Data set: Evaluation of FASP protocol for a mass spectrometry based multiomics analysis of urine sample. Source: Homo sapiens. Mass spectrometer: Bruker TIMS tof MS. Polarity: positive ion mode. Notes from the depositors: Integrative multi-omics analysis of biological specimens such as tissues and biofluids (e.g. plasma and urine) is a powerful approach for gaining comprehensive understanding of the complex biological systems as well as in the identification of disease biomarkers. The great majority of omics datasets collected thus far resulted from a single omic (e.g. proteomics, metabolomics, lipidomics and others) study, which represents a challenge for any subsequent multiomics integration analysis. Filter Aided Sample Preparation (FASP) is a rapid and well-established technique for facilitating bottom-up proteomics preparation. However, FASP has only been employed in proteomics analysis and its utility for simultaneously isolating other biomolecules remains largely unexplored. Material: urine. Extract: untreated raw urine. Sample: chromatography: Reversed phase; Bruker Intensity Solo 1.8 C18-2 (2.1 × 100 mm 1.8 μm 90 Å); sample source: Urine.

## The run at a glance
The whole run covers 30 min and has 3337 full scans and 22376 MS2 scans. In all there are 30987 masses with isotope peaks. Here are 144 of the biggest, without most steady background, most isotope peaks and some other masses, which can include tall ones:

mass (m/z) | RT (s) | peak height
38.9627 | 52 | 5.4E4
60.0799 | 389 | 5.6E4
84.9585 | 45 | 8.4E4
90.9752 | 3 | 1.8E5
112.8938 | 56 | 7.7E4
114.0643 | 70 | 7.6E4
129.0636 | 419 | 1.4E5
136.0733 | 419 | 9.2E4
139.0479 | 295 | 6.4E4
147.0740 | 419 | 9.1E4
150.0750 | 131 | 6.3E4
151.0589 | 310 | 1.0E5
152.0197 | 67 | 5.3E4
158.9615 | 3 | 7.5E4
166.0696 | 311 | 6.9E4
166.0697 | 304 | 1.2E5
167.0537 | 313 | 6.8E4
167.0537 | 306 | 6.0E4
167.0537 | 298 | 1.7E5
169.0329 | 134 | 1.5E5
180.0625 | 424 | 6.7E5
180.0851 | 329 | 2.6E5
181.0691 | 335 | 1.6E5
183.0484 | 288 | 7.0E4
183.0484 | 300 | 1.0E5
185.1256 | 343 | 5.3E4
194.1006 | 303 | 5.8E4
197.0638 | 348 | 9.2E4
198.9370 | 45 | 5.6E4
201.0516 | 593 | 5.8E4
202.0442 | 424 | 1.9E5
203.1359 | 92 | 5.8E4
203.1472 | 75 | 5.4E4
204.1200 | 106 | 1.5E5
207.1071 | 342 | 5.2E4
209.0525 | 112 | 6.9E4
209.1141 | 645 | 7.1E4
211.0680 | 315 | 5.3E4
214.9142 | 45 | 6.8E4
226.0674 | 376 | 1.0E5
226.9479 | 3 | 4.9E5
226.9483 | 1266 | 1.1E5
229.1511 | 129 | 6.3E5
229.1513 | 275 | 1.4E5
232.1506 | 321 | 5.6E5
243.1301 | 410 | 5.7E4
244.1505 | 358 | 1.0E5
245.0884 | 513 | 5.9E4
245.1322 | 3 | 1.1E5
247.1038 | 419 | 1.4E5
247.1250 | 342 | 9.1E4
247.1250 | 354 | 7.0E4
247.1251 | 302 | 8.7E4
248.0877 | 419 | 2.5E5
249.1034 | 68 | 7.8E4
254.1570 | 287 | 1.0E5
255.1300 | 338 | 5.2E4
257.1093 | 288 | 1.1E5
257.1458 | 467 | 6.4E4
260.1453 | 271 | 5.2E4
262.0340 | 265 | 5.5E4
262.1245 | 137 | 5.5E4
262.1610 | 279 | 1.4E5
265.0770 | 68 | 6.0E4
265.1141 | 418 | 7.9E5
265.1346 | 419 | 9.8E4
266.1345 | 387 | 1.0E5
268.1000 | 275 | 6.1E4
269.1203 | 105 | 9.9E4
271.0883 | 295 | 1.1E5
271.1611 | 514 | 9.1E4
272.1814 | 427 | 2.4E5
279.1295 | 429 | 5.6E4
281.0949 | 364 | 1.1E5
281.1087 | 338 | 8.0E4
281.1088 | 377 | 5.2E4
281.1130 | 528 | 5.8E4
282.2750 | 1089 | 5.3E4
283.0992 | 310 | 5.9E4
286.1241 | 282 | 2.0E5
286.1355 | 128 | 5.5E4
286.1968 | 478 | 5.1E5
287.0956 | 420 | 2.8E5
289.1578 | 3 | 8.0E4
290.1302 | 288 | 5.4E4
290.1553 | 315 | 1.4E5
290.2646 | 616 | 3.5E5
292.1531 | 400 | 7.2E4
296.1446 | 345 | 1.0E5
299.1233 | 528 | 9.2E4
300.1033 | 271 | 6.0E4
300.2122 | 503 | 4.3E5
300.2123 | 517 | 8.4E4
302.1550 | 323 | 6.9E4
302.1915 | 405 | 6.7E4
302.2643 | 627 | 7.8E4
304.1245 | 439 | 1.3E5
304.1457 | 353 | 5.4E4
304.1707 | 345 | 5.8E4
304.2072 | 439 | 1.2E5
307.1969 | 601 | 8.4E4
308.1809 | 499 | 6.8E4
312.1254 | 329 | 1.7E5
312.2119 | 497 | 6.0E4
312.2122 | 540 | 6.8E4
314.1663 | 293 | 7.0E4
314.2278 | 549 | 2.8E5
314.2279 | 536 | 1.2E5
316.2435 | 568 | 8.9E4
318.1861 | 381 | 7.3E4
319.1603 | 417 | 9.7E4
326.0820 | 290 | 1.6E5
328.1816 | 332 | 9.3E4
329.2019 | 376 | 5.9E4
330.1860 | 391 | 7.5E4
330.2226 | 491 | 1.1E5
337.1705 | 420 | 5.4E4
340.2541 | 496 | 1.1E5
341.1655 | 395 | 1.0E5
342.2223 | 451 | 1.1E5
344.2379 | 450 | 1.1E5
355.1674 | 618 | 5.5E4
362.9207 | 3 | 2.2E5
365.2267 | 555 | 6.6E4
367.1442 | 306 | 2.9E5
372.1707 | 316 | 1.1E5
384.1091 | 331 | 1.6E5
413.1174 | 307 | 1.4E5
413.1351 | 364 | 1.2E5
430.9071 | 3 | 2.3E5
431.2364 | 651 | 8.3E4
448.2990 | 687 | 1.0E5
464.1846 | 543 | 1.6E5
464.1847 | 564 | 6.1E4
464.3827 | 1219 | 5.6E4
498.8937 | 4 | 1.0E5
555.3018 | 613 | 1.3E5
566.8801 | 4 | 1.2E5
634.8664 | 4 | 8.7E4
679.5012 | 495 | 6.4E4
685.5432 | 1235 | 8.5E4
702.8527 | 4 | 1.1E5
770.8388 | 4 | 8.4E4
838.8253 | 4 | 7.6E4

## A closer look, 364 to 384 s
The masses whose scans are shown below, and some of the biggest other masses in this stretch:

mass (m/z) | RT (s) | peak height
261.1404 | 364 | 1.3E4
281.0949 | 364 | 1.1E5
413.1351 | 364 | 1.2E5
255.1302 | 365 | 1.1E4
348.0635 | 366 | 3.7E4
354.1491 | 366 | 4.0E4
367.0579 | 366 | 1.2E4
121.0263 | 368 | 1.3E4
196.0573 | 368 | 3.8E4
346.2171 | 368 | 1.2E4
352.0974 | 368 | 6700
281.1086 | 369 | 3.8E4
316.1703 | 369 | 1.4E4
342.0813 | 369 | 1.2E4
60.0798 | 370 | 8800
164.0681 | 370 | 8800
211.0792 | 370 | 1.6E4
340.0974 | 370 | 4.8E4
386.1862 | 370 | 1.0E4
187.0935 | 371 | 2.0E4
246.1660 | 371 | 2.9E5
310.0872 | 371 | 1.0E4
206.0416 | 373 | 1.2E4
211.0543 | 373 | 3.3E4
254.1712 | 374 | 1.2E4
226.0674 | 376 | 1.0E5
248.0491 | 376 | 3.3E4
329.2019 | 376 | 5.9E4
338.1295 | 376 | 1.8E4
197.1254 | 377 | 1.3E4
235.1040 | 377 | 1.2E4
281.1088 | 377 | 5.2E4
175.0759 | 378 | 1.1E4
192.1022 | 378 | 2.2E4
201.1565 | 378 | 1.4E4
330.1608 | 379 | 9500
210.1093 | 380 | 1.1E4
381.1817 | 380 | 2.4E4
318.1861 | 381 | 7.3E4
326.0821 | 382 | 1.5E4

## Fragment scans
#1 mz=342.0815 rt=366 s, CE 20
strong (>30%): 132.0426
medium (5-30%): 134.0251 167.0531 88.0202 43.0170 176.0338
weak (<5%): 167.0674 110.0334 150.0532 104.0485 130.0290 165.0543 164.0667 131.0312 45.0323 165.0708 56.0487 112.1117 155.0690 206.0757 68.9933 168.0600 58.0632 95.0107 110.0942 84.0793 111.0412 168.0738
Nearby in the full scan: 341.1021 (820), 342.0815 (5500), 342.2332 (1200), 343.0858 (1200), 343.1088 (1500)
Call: Low-mass fragments fit 43.0170 C2H3O+. Formula candidates: C13H17N3O6P+ 0.24; C9H21NNaO9S+ 0.23.

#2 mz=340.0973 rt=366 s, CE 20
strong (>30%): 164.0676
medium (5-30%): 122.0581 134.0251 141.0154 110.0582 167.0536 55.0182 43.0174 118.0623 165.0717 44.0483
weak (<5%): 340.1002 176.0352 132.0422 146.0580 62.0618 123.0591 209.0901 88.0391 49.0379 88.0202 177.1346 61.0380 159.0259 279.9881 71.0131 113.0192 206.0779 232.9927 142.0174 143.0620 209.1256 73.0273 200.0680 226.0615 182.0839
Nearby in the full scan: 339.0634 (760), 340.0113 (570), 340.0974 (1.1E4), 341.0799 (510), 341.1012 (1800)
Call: Likely formula C15H17NO8 ([M+H]+, ion C15H18NO8+). Class: Organooxygen compounds.
Annotated peaks: 43.0174 = C2H3O+; 44.0483 = C2H6N+; 55.0182 = C3H3O+; 110.0582 = C6H8NO+; 122.0581 = C7H8NO+; 132.0422 = C8H6NO+; 167.0536 = C5H11O6+ loss of C10H7NO2; 176.0352 = C9H6NO3+ loss of C6H12O5; 340.1002 = C15H18NO8+ (precursor)
Candidates for C15H17NO8 [M+H]+, with the chance of each: 0.18 O=C1CCc2cc(OC3OC(C(=O)O)C(O)C(O)C3O)ccc2N1; 0.06 C=CC(=O)Nc1ccc(OC2OC(C(=O)O)C(O)C(O)C2O)cc1; 0.03 O=C1CCc2ccc(OC3OC(C(=O)O)C(O)C(O)C3O)cc2N1 (in silico); 0.73 other

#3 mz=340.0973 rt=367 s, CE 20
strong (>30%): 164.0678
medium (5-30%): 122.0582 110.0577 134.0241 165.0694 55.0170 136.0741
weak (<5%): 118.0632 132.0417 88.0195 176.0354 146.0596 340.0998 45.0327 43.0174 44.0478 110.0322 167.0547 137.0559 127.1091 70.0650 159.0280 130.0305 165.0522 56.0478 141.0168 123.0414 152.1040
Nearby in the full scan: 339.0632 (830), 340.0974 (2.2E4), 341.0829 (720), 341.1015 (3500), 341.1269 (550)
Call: Likely formula C15H17NO8 ([M+H]+, ion C15H18NO8+).
Annotated peaks: 55.0170 = C3H3O+; 110.0577 = C6H8NO+; 118.0632 = C8H8N+; 122.0582 = C7H8NO+; 134.0241 = C7H4NO2+; 136.0741 = C8H10NO+; 340.0998 = C15H18NO8+ (precursor)
Candidates for C15H17NO8 [M+H]+, with the chance of each: 0.18 O=C1CCc2cc(OC3OC(C(=O)O)C(O)C(O)C3O)ccc2N1; 0.06 C=CC(=O)Nc1ccc(OC2OC(C(=O)O)C(O)C(O)C2O)cc1; 0.03 O=C1CCc2ccc(OC3OC(C(=O)O)C(O)C(O)C3O)cc2N1 (in silico); 0.73 other

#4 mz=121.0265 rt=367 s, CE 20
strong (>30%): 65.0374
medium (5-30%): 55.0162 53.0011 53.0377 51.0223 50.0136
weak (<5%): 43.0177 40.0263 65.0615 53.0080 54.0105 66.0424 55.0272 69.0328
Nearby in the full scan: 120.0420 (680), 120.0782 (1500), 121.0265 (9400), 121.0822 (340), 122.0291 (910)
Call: Likely formula C7H4O2 ([M+H]+, ion C7H5O2+).
Annotated peaks: 51.0223 = C4H3+ loss of C3H2O2; 53.0011 = C3HO+ loss of C4H4O; 55.0162 = C3H3O+ loss of C4H2O; 65.0374 = C5H5+ loss of C2O2
Candidates, with the chance of each: 0.22 cyclopenta[b]furan-4-one, O=C1C=Cc2occc21 as [M+H]+; 0.08 4-Hydroxybenzoic acid, O=C(O)c1ccc(O)cc1 as [M+H-H2O]+; 0.05 O=C1C=Cc2cocc21 as [M+H]+ (in silico); 0.04 bicyclo[4.1.0]hepta-1(6),3-diene-2,5-dione, O=C1C=CC(=O)C2=C1C2 as [M+H]+; 0.04 8-oxabicyclo[3.2.1]octa-1(7),3,5-trien-2-one, O=c1ccc2ccc1o2 as [M+H]+; 0.57 other

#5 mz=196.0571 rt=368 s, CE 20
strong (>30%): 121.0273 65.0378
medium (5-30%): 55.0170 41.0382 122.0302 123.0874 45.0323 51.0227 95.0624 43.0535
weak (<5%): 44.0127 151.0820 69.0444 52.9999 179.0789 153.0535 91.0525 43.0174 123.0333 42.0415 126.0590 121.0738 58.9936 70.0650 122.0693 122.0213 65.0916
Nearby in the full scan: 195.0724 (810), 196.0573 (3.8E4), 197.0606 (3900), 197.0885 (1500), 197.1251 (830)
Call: The ion is C9H10NO4+.
Annotated peaks: 41.0382 = C3H5+ loss of C6H5NO4; 43.0535 = C3H7+ loss of C6H3NO4; 44.0127 = CH2NO+ loss of C8H8O3; 45.0323 = C2H5O+ loss of C7H5NO3; 51.0227 = C4H3+ loss of C5H7NO4; 55.0170 = C3H3O+ loss of C6H7NO3; 65.0378 = C5H5+ loss of C4H5NO4; 121.0273 = C7H5O2+ loss of C2H5NO2

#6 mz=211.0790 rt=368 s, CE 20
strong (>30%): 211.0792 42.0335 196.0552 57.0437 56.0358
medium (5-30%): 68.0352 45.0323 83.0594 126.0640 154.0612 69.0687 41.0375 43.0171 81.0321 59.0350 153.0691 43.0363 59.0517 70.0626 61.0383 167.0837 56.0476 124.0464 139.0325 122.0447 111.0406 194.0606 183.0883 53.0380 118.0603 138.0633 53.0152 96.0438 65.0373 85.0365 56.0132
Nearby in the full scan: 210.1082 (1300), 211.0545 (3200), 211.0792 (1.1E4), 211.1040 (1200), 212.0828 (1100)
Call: [M+H]+ of C8H10N4O3; best candidate, uncertain: 1,3,7-trimethyluric acid, Cn1c(=O)c2c(nc(O)n2C)n(C)c1=O. A better scan would help confirm this.
Annotated peaks: 41.0375 = C3H5+ loss of C5H6N4O3; 42.0335 = C2H4N+ loss of C6H7N3O3; 43.0171 = C2H3O+ loss of C6H8N4O2; 45.0323 = C2H5O+ loss of C6H6N4O2; 53.0380 = C4H5+ loss of C4H6N4O3; 56.0132 = C2H2NO+ loss of C6H9N3O2; 56.0476 = C3H6N+ loss of C5H5N3O3; 57.0437 = C2H5N2+ loss of C6H6N2O3; 65.0373 = C5H5+ loss of C3H6N4O3; 69.0687 = C5H9+ loss of C3H2N4O3; 81.0321 = C5H5O+ loss of C3H6N4O2; 83.0594 = C4H7N2+ loss of C4H4N2O3; 96.0438 = C5H6NO+ loss of C3H5N3O2; 118.0603 = C3H8N3O2+ loss of C5H3NO; 126.0640 = C5H8N3O+ loss of C3H3NO2; 154.0612 = C6H8N3O2+ loss of C2H3NO; 183.0883 = C7H11N4O2+ loss of CO; 211.0792 = C8H11N4O3+ (precursor)
Candidates for C8H10N4O3 [M+H]+, with the chance of each: 0.51 1,3,7-trimethyluric acid, Cn1c(=O)c2c(nc(O)n2C)n(C)c1=O; 0.21 1,3,9-trimethyluric acid, Cn1c(=O)c2[nH]c(=O)n(C)c2n(C)c1=O; 0.03 1,7,9-trimethyl-3H-purine-2,6,8-trione, Cn1c(=O)[nH]c2c(c1=O)n(C)c(=O)n2C; 0.25 other

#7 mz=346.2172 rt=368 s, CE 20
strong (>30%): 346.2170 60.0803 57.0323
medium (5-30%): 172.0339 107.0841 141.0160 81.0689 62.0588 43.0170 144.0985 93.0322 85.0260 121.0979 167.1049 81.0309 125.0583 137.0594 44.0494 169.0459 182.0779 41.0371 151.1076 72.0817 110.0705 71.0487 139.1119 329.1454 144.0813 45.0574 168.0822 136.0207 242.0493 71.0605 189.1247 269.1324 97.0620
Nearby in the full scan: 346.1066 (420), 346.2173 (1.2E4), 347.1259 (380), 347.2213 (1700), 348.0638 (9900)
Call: Best ion formula, uncertain: C17H32NO6+. A better scan would help confirm this.
Annotated peaks: 41.0371 = C3H5+; 43.0170 = C2H3O+; 44.0494 = C2H6N+; 57.0323 = C3H5O+; 60.0803 = C3H10N+; 62.0588 = C2H8NO+; 71.0487 = C4H7O+; 72.0817 = C4H10N+; 81.0689 = C6H9+; 93.0322 = C6H5O+; 107.0841 = C8H11+; 125.0583 = C7H9O2+; 137.0594 = C8H9O2+; 139.1119 = C9H15O+; 141.0160 = C6H5O4+; 144.0813 = C10H10N+; 167.1049 = C10H15O2+ loss of C7H17NO4; 189.1247 = C13H17O+; 346.2170 = C17H32NO6+ (precursor)

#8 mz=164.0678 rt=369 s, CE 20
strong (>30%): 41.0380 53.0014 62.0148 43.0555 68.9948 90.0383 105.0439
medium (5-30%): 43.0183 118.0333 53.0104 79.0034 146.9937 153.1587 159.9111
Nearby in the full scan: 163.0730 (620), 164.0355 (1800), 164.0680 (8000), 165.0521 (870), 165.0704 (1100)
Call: Elutes with scan 2, which has this ion among its fragments, so it may be a piece formed before the scan. Without that clue: Best ion formula, uncertain: C9H10NO2+. A better scan would help confirm this.
Annotated peaks: 41.0380 = C3H5+ loss of C6H5NO2; 43.0183 = C2H3O+ loss of C7H7NO; 43.0555 = C3H7+ loss of C6H3NO2; 53.0014 = C3HO+ loss of C6H9NO

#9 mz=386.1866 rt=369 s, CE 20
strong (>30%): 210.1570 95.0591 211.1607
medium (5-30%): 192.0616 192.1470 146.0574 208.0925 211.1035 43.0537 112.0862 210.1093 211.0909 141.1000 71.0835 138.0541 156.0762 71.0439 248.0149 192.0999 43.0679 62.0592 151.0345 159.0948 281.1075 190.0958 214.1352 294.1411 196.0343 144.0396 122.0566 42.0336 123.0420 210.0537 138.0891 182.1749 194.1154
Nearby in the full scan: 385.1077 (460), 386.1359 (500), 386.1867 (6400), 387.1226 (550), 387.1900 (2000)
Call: Likely formula C17H27N3O7 ([M+H]+, ion C17H28N3O7+). A better scan would help confirm this.
Annotated peaks: 42.0336 = C2H4N+; 43.0537 = C3H7+; 62.0592 = C2H8NO+; 71.0835 = C5H11+; 95.0591 = C5H7N2+; 112.0862 = C5H10N3+; 138.0541 = C7H8NO2+; 138.0891 = C8H12NO+; 141.1000 = C7H13N2O+; 144.0396 = C4H6N3O3+; 151.0345 = C3H7N2O5+; 156.0762 = C6H10N3O2+; 190.0958 = C10H12N3O+ loss of C7H16O6; 192.0616 = C5H10N3O5+ loss of C12H18O2; 192.0999 = C11H14NO2+ loss of C6H14N2O5; 192.1470 = C11H18N3+ loss of C6H10O7; 194.1154 = C11H16NO2+ loss of C6H12N2O5; 196.0343 = C7H6N3O4+ loss of C10H22O3; 208.0925 = C6H14N3O5+ loss of C11H14O2; 210.0537 = C13H8NO2+; 210.1570 = C11H20N3O+ loss of C6H8O6; 211.0909 = C6H15N2O6+ loss of C11H13NO
Candidates for C17H27N3O7 [M+H]+, with the chance of each: 0.15 CCCCCC(=O)NCCc1cncn1C1OC(C(=O)O)C(O)C(O)C1O (in silico); 0.85 other

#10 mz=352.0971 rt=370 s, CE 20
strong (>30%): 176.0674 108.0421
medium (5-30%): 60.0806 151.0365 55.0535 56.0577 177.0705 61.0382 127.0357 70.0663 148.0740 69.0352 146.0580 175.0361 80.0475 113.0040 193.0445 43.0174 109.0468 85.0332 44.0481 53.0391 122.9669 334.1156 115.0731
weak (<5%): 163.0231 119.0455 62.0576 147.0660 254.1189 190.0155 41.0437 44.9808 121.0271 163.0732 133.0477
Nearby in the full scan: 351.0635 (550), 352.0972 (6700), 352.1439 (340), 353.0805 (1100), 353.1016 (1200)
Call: Losses from the precursor: C6H8O6 to 176.0674. Low-mass fragments fit 70.0663 C4H8N+, 60.0806 C3H10N+, 55.0535 C4H7+, 53.0391 C4H5+, 44.0481 C2H6N+, 43.0174 C2H3O+.

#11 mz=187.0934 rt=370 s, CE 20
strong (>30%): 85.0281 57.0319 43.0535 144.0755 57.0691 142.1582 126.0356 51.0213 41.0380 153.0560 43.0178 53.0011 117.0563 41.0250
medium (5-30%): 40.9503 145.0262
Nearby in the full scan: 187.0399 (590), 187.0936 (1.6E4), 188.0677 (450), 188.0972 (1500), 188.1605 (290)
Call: Best ion formula, uncertain: C9H15O4+. A better scan would help confirm this.
Annotated peaks: 41.0380 = C3H5+ loss of C6H10O4; 43.0178 = C2H3O+ loss of C7H12O3; 43.0535 = C3H7+ loss of C6H8O4; 51.0213 = C4H3+ loss of C5H12O4; 53.0011 = C3HO+ loss of C6H14O3; 57.0319 = C3H5O+ loss of C6H10O3; 57.0691 = C4H9+ loss of C5H6O4; 85.0281 = C4H5O2+ loss of C5H10O2

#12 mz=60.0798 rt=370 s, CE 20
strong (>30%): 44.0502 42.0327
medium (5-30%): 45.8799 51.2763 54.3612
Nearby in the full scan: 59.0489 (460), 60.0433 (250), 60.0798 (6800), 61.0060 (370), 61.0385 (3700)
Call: The ion is C3H10N+. A better scan would help confirm this. Some main peaks are unassigned, so the spectrum may be mixed.

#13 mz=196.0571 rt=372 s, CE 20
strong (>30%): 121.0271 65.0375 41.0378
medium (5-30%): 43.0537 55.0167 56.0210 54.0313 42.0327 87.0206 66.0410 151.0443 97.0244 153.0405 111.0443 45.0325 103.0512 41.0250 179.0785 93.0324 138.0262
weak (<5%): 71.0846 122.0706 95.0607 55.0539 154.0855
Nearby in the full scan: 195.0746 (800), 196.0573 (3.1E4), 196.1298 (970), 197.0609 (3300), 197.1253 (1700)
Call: The ion is C9H10NO4+.
Annotated peaks: 41.0378 = C3H5+ loss of C6H5NO4; 42.0327 = C2H4N+ loss of C7H6O4; 43.0537 = C3H7+ loss of C6H3NO4; 45.0325 = C2H5O+ loss of C7H5NO3; 55.0167 = C3H3O+ loss of C6H7NO3; 55.0539 = C4H7+ loss of C5H3NO4; 65.0375 = C5H5+ loss of C4H5NO4; 93.0324 = C6H5O+ loss of C3H5NO3; 111.0443 = C6H7O2+ loss of C3H3NO2; 121.0271 = C7H5O2+ loss of C2H5NO2

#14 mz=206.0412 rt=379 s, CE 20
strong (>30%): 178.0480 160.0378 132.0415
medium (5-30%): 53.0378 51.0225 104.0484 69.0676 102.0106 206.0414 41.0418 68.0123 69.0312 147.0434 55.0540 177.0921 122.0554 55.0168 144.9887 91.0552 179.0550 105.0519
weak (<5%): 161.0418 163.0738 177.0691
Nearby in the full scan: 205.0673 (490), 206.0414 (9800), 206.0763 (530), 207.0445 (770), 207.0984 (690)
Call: The ion is C10H8NO4+. A better scan would help confirm this.
Annotated peaks: 51.0225 = C4H3+ loss of C6H5NO4; 53.0378 = C4H5+ loss of C6H3NO4; 55.0168 = C3H3O+ loss of C7H5NO3; 68.0123 = C3H2NO+ loss of C7H6O3; 91.0552 = C7H7+ loss of C3HNO4; 104.0484 = C7H6N+ loss of C3H2O4; 147.0434 = C9H7O2+ loss of CHNO2; 160.0378 = C9H6NO2+ loss of CH2O2; 178.0480 = C9H8NO3+ loss of CO; 206.0414 = C10H8NO4+ (precursor)
Candidates for C10H7NO4 [M+H]+, with the chance of each: 0.20 xanthurenic acid, O=C(O)c1cc(O)c2cccc(O)c2n1; 0.80 other

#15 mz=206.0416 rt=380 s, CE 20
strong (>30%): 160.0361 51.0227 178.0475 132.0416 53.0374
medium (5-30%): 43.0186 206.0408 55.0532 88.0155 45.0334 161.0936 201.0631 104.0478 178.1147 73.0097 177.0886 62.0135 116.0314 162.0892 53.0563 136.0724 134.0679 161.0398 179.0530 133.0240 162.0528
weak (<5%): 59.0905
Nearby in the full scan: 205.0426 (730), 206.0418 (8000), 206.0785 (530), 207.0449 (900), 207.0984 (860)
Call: The ion is C10H8NO4+. A better scan would help confirm this.

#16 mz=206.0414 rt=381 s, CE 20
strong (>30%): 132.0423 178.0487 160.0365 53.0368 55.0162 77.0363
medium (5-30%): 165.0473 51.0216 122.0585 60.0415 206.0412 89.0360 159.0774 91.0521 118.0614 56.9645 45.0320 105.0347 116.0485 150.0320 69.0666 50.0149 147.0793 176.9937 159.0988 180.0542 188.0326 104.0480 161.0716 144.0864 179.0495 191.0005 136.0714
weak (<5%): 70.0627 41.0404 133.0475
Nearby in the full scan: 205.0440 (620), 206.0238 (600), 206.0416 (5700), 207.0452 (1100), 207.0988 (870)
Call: The ion is C10H8NO4+. A better scan would help confirm this.
Annotated peaks: 51.0216 = C4H3+ loss of C6H5NO4; 53.0368 = C4H5+ loss of C6H3NO4; 55.0162 = C3H3O+ loss of C7H5NO3; 77.0363 = C6H5+ loss of C4H3NO4; 91.0521 = C7H7+ loss of C3HNO4; 104.0480 = C7H6N+ loss of C3H2O4; 105.0347 = C7H5O+ loss of C3H3NO3; 116.0485 = C8H6N+ loss of C2H2O4; 122.0585 = C7H8NO+ loss of C3O3; 132.0423 = C8H6NO+ loss of C2H2O3; 178.0487 = C9H8NO3+ loss of CO; 188.0326 = C10H6NO3+ loss of H2O
Candidates for C10H7NO4 [M+H]+, with the chance of each: 0.20 xanthurenic acid, O=C(O)c1cc(O)c2cccc(O)c2n1; 0.80 other

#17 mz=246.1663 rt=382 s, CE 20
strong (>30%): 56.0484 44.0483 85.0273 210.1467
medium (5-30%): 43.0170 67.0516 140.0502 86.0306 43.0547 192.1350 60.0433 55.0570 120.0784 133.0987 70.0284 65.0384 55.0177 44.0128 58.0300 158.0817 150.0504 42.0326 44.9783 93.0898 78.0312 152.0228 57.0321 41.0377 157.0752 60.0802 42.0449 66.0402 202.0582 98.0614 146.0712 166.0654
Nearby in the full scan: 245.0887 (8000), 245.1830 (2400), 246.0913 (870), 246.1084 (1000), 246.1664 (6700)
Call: Best ion formula, uncertain: C12H24NO4+. A better scan would help confirm this.
Annotated peaks: 41.0377 = C3H5+; 42.0326 = C2H4N+; 43.0170 = C2H3O+; 43.0547 = C3H7+; 44.0128 = CH2NO+; 44.0483 = C2H6N+; 55.0177 = C3H3O+ loss of C9H21NO3; 56.0484 = C3H6N+ loss of C9H18O4; 57.0321 = C3H5O+ loss of C9H19NO3; 58.0300 = C2H4NO+ loss of C10H20O3; 60.0433 = C2H6NO+ loss of C10H18O3; 60.0802 = C3H10N+ loss of C9H14O4; 65.0384 = C5H5+; 70.0284 = C3H4NO+ loss of C9H20O3; 85.0273 = C4H5O2+ loss of C8H19NO2; 98.0614 = C5H8NO+ loss of C7H16O3; 120.0784 = C8H10N+; 133.0987 = C10H13+; 158.0817 = C7H12NO3+ loss of C5H12O; 210.1467 = C12H20NO2+ loss of 2 H2O

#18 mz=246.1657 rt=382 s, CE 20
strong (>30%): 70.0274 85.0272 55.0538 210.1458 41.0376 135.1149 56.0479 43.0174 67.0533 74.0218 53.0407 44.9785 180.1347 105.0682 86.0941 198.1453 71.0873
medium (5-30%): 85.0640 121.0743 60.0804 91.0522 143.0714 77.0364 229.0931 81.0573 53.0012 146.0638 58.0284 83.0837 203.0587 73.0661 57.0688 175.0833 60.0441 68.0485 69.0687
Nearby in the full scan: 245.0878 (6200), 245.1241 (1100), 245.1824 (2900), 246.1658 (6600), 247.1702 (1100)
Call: Best ion formula, uncertain: C12H24NO4+. A better scan would help confirm this.
Annotated peaks: 41.0376 = C3H5+; 43.0174 = C2H3O+; 53.0012 = C3HO+; 55.0538 = C4H7+ loss of C8H17NO4; 56.0479 = C3H6N+ loss of C9H18O4; 57.0688 = C4H9+ loss of C8H15NO4; 58.0284 = C2H4NO+ loss of C10H20O3; 60.0441 = C2H6NO+ loss of C10H18O3; 60.0804 = C3H10N+ loss of C9H14O4; 67.0533 = C5H7+ loss of C7H17NO4; 68.0485 = C4H6N+ loss of C8H18O4; 69.0687 = C5H9+ loss of C7H15NO4; 70.0274 = C3H4NO+ loss of C9H20O3; 73.0661 = C4H9O+ loss of C8H15NO3; 74.0218 = C2H4NO2+ loss of C10H20O2; 77.0364 = C6H5+; 83.0837 = C6H11+ loss of C6H13NO4; 85.0272 = C4H5O2+ loss of C8H19NO2; 85.0640 = C5H9O+ loss of C7H15NO3; 86.0941 = C5H12N+ loss of C7H12O4; 91.0522 = C7H7+; 105.0682 = C8H9+; 135.1149 = C10H15+; 210.1458 = C12H20NO2+ loss of 2 H2O

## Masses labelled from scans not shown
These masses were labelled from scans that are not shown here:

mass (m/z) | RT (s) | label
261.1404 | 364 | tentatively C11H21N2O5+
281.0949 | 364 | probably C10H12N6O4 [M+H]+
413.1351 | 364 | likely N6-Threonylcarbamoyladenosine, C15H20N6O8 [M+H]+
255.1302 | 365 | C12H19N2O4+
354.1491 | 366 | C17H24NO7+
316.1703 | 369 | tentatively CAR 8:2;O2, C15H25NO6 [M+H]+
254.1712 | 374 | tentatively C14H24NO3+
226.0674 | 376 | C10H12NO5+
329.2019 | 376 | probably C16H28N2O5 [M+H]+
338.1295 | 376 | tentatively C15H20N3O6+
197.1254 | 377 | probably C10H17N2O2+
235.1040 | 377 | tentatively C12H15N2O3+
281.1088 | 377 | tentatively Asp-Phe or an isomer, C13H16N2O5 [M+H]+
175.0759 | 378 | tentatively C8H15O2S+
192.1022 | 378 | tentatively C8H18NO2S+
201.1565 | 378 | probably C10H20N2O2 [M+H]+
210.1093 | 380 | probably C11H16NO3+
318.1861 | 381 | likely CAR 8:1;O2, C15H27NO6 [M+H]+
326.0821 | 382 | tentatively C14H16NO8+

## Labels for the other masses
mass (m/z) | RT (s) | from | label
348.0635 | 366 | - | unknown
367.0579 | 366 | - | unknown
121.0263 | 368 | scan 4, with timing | C7H5O2+, probably an in-source fragment of the molecule that gives 196.0573 (C9H10NO4+)
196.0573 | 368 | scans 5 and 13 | C9H10NO4+
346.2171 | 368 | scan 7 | tentatively C17H32NO6+
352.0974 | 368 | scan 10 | unknown
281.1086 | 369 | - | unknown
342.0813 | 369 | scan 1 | unknown
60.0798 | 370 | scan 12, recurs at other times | probably C3H10N+ (the spectrum may be mixed) (perhaps background, or a peak's tail)
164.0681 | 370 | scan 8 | tentatively C9H10NO2+
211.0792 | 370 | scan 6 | tentatively 1,3,7-trimethyluric acid, C8H10N4O3 [M+H]+
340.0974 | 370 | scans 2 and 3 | probably C15H17NO8 [M+H]+
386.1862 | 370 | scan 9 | probably C17H27N3O7 [M+H]+
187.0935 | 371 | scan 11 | tentatively C9H15O4+
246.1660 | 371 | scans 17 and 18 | tentatively C12H24NO4+
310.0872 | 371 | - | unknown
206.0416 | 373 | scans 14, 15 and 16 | probably C10H8NO4+
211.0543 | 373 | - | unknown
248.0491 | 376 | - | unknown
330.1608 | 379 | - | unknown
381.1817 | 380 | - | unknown